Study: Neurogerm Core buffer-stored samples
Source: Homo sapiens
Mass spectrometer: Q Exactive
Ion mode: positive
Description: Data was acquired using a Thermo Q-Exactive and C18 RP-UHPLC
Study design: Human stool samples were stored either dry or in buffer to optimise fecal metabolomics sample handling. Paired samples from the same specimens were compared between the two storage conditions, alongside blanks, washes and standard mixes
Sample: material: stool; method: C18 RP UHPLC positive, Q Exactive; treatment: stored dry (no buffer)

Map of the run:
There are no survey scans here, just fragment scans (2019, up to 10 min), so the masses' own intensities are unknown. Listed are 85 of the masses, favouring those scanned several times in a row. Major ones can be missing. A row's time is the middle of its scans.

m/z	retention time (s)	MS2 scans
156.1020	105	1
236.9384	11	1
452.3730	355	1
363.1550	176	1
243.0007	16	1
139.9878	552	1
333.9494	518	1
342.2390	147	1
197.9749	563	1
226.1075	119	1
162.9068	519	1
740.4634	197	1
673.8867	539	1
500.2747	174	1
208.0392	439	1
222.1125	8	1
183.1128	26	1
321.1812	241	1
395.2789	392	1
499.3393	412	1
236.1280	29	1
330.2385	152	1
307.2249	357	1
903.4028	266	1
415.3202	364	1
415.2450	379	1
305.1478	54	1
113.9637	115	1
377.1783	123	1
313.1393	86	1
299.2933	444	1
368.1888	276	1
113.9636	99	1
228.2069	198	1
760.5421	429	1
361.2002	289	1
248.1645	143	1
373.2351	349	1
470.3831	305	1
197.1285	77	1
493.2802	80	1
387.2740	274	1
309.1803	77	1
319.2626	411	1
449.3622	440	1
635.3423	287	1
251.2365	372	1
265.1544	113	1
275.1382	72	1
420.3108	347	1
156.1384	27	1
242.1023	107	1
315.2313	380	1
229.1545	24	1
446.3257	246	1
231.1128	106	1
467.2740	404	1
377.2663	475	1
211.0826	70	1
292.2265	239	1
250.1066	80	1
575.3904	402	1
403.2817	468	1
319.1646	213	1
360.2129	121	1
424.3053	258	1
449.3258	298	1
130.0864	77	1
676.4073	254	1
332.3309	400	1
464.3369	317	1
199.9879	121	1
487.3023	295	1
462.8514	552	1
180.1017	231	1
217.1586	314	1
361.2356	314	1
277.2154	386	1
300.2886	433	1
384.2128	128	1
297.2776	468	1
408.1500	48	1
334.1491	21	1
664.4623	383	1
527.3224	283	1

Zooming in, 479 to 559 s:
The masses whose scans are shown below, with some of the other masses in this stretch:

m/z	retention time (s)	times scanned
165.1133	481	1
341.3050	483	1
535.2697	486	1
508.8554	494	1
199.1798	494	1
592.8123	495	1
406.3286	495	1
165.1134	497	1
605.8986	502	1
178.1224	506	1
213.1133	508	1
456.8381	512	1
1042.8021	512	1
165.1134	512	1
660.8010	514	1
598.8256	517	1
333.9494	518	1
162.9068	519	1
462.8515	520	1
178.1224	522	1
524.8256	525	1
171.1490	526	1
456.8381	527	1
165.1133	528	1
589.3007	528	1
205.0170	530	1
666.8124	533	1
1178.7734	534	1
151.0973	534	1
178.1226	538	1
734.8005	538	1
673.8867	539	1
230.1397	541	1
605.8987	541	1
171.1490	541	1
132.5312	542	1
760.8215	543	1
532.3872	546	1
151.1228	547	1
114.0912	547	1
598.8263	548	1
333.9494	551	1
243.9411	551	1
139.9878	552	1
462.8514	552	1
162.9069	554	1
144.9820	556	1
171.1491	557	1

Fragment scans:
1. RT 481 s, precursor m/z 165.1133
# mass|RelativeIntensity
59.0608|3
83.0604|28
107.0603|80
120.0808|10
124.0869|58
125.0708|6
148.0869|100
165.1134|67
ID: The ion is C8H13N4+.
Peak assignments: 83.0604 C4H7N2+ (loss of C4H6N2); 107.0603 C6H7N2+ (loss of C2H6N2); 124.0869 C6H10N3+ (loss of C2H3N); 148.0869 C8H10N3+ (loss of NH3); 165.1134 C8H13N4+ (precursor)

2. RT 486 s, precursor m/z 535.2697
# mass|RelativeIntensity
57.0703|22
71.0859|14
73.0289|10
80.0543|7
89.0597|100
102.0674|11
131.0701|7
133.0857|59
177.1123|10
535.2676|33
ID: Fragments with one fitting formula: 89.0597 C4H9O2+, 73.0289 C3H5O2+, 71.0859 C5H11+, 57.0703 C4H9+. Commonly read as 89.0597 (polyethylene glycol unit), though other structures fit. Ranked ion formulas (unconfirmed): C32H39O7+ 0.28. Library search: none.

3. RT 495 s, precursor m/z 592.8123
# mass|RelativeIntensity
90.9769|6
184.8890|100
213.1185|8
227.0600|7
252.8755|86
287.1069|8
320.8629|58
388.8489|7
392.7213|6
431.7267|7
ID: Likely inorganic or metal-containing ion.

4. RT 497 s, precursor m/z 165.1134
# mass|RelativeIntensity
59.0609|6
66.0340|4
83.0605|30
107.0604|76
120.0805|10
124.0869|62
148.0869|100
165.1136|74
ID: The ion is C8H13N4+.
Peak assignments: 59.0609 C2H7N2+ (loss of C6H6N2); 66.0340 C4H4N+ (loss of C4H9N3); 83.0605 C4H7N2+ (loss of C4H6N2); 107.0604 C6H7N2+ (loss of C2H6N2); 124.0869 C6H10N3+ (loss of C2H3N); 148.0869 C8H10N3+ (loss of NH3); 165.1136 C8H13N4+ (precursor)

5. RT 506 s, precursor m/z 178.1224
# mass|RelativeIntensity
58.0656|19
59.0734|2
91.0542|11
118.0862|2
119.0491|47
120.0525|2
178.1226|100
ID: The ion is C11H16NO+. Class: Benzene and substituted derivatives.
Structure candidates for C11H16NO [M]+, most likely first: (3-formylphenyl)methyl-trimethylazanium, C[N+](C)(C)Cc1cccc(C=O)c1 34%; (2-formylphenyl)methyl-trimethylazanium, C[N+](C)(C)Cc1ccccc1C=O 27%; trimethyl(phenacyl)azanium, C[N+](C)(C)CC(=O)c1ccccc1 16%; (4-formylphenyl)methyl-trimethylazanium, C[N+](C)(C)Cc1ccc(C=O)cc1 4%; none of these 19%
Peak assignments: 58.0656 C3H8N+ (loss of C8H8O); 91.0542 C7H7+ (loss of C4H9NO); 119.0491 C8H7O+ (loss of C3H9N); 178.1226 C11H16NO+ (precursor)

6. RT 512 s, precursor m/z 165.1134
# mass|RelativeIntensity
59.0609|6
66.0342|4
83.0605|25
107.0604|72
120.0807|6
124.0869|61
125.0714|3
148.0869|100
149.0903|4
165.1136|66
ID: The ion is C8H13N4+.
Peak assignments: 59.0609 C2H7N2+ (loss of C6H6N2); 83.0605 C4H7N2+ (loss of C4H6N2); 107.0604 C6H7N2+ (loss of C2H6N2); 124.0869 C6H10N3+ (loss of C2H3N); 148.0869 C8H10N3+ (loss of NH3); 165.1136 C8H13N4+ (precursor)

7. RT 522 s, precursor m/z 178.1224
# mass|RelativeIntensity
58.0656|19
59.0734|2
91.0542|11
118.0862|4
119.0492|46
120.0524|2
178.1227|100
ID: The ion is C11H16NO+.
Structure candidates for C11H16NO [M]+, most likely first: (3-formylphenyl)methyl-trimethylazanium, C[N+](C)(C)Cc1cccc(C=O)c1 34%; (2-formylphenyl)methyl-trimethylazanium, C[N+](C)(C)Cc1ccccc1C=O 27%; trimethyl(phenacyl)azanium, C[N+](C)(C)CC(=O)c1ccccc1 16%; (4-formylphenyl)methyl-trimethylazanium, C[N+](C)(C)Cc1ccc(C=O)cc1 4%; none of these 19%
Peak assignments: 58.0656 C3H8N+ (loss of C8H8O); 91.0542 C7H7+ (loss of C4H9NO); 119.0492 C8H7O+ (loss of C3H9N); 178.1227 C11H16NO+ (precursor)

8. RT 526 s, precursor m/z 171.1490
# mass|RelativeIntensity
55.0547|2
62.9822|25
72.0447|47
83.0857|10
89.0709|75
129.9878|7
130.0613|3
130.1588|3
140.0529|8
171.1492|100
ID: Likely formula C9H18N2O ([M+H]+, ion C9H19N2O+).
Structure candidates for C9H18N2O [M+H]+, most likely first: 3-Cyclohexyl-1,1-dimethylurea, CN(C)C(=O)NC1CCCCC1 23%; none of these 77%
Peak assignments: 72.0447 C3H6NO+ (loss of C6H13N); 83.0857 C6H11+ (loss of C3H8N2O); 89.0709 C3H9N2O+ (loss of C6H10); 171.1492 C9H19N2O+ (precursor)

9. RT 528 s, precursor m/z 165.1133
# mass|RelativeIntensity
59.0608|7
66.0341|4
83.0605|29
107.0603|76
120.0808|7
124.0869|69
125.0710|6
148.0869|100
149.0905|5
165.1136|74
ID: The ion is C8H13N4+.
Peak assignments: 59.0608 C2H7N2+ (loss of C6H6N2); 83.0605 C4H7N2+ (loss of C4H6N2); 107.0603 C6H7N2+ (loss of C2H6N2); 124.0869 C6H10N3+ (loss of C2H3N); 148.0869 C8H10N3+ (loss of NH3); 165.1136 C8H13N4+ (precursor)

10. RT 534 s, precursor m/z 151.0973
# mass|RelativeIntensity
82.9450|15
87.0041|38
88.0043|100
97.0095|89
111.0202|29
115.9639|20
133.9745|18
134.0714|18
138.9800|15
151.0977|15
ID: Best ion formula, uncertain: C6H15O4+. The call may need more than this one scan. Much of the strong signal is not assigned to this ion.

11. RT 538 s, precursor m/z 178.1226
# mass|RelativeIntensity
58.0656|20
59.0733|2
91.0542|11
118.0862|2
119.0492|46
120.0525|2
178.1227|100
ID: The ion is C11H16NO+. Class: Benzene and substituted derivatives.
Structure candidates for C11H16NO [M]+, most likely first: (3-formylphenyl)methyl-trimethylazanium, C[N+](C)(C)Cc1cccc(C=O)c1 34%; (2-formylphenyl)methyl-trimethylazanium, C[N+](C)(C)Cc1ccccc1C=O 27%; trimethyl(phenacyl)azanium, C[N+](C)(C)CC(=O)c1ccccc1 16%; (4-formylphenyl)methyl-trimethylazanium, C[N+](C)(C)Cc1ccc(C=O)cc1 4%; none of these 19%
Peak assignments: 58.0656 C3H8N+ (loss of C8H8O); 91.0542 C7H7+ (loss of C4H9NO); 119.0492 C8H7O+ (loss of C3H9N); 178.1227 C11H16NO+ (precursor)

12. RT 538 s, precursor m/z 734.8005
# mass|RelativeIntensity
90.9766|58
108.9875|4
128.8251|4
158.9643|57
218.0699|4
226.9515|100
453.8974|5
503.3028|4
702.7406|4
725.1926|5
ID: Probably not a sample metabolite as such: salt cluster ion, C8H4O10Cl2F12Na6K+.

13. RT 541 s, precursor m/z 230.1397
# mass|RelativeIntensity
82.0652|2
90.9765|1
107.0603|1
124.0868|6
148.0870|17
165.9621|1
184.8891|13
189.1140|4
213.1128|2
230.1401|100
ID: Best ion formula, uncertain: C12H16N5+. The call may need more than this one scan.
Structure candidates for C12H15N5 [M+H]+, most likely first: Cc1cc(C)nc(Nc2nc(C)cc(C)n2)n1 35%; Cc1cc(Nc2cc(C)nc(C)n2)nc(C)n1 4%; Cc1cc(Nc2nc(C)cc(C)n2)nc(C)n1 (in silico) 4%; none of these 57%
Peak assignments: 82.0652 C5H8N+ (loss of C7H8N4); 107.0603 C6H7N2+ (loss of C6H9N3); 124.0868 C6H10N3+ (loss of C6H6N2); 148.0870 C8H10N3+ (loss of C4H6N2); 189.1140 C10H13N4+ (loss of C2H3N); 213.1128 C12H13N4+ (loss of NH3); 230.1401 C12H16N5+ (precursor)

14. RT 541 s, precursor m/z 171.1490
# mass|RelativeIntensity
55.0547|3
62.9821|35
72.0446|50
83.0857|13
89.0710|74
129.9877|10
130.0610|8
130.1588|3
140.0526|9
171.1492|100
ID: Likely formula C9H18N2O ([M+H]+, ion C9H19N2O+).
Structure candidates for C9H18N2O [M+H]+, most likely first: 3-Cyclohexyl-1,1-dimethylurea, CN(C)C(=O)NC1CCCCC1 24%; none of these 76%
Peak assignments: 72.0446 C3H6NO+ (loss of C6H13N); 83.0857 C6H11+ (loss of C3H8N2O); 89.0710 C3H9N2O+ (loss of C6H10); 171.1492 C9H19N2O+ (precursor)

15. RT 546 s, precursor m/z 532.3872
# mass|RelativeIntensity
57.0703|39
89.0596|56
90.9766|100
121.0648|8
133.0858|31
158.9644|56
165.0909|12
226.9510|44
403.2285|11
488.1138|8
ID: Best ion formula, uncertain: C28H54NO8+. A better scan would help confirm this. Much of the strong signal is not assigned to this ion.

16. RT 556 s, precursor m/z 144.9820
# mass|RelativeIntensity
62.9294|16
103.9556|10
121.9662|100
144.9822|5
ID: Likely inorganic or metal-containing ion.

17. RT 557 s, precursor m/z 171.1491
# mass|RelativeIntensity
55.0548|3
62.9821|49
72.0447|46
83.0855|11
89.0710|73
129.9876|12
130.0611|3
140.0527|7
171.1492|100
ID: Likely formula C9H18N2O ([M+H]+, ion C9H19N2O+).
Structure candidates for C9H18N2O [M+H]+, most likely first: 3-Cyclohexyl-1,1-dimethylurea, CN(C)C(=O)NC1CCCCC1 24%; none of these 76%
Peak assignments: 55.0548 C4H7+ (loss of C5H12N2O); 72.0447 C3H6NO+ (loss of C6H13N); 83.0855 C6H11+ (loss of C3H8N2O); 89.0710 C3H9N2O+ (loss of C6H10); 171.1492 C9H19N2O+ (precursor)

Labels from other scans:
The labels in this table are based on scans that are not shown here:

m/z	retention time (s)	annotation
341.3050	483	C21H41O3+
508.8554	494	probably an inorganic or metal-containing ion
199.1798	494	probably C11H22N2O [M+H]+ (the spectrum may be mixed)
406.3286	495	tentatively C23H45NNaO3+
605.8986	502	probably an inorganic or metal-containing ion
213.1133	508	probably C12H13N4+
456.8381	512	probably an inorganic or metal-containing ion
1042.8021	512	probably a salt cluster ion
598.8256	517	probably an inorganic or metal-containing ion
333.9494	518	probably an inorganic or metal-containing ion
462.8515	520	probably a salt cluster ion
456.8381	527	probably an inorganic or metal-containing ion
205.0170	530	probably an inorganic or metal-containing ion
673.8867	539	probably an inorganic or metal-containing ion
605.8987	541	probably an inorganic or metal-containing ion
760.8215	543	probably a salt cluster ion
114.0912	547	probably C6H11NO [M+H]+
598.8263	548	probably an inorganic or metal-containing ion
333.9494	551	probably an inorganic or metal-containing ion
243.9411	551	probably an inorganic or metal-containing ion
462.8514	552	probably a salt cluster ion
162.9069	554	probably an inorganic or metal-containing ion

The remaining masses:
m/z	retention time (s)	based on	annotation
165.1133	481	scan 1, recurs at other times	C8H13N4+ (perhaps background, or a peak's tail)
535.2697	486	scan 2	unknown
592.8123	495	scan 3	probably an inorganic or metal-containing ion
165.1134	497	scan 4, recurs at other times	C8H13N4+ (perhaps background, or a peak's tail)
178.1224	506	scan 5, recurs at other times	C11H16NO+ (perhaps background, or a peak's tail)
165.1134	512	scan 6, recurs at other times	C8H13N4+ (perhaps background, or a peak's tail)
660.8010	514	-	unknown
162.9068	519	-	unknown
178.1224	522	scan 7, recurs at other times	C11H16NO+ (perhaps background, or a peak's tail)
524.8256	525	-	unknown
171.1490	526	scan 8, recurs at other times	probably C9H18N2O [M+H]+ (perhaps background, or a peak's tail)
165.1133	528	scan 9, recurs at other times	C8H13N4+ (perhaps background, or a peak's tail)
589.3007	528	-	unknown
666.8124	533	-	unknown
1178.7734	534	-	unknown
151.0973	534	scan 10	tentatively C6H15O4+ (the spectrum may be mixed)
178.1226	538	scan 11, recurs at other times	C11H16NO+ (perhaps background, or a peak's tail)
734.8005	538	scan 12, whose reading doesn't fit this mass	unknown
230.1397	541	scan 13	tentatively C12H16N5+
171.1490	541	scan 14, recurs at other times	probably C9H18N2O [M+H]+ (perhaps background, or a peak's tail)
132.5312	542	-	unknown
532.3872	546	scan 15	tentatively C28H54NO8+ (the spectrum may be mixed)
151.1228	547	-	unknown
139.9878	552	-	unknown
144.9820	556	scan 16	probably an inorganic or metal-containing ion
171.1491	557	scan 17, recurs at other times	probably C9H18N2O [M+H]+ (perhaps background, or a peak's tail)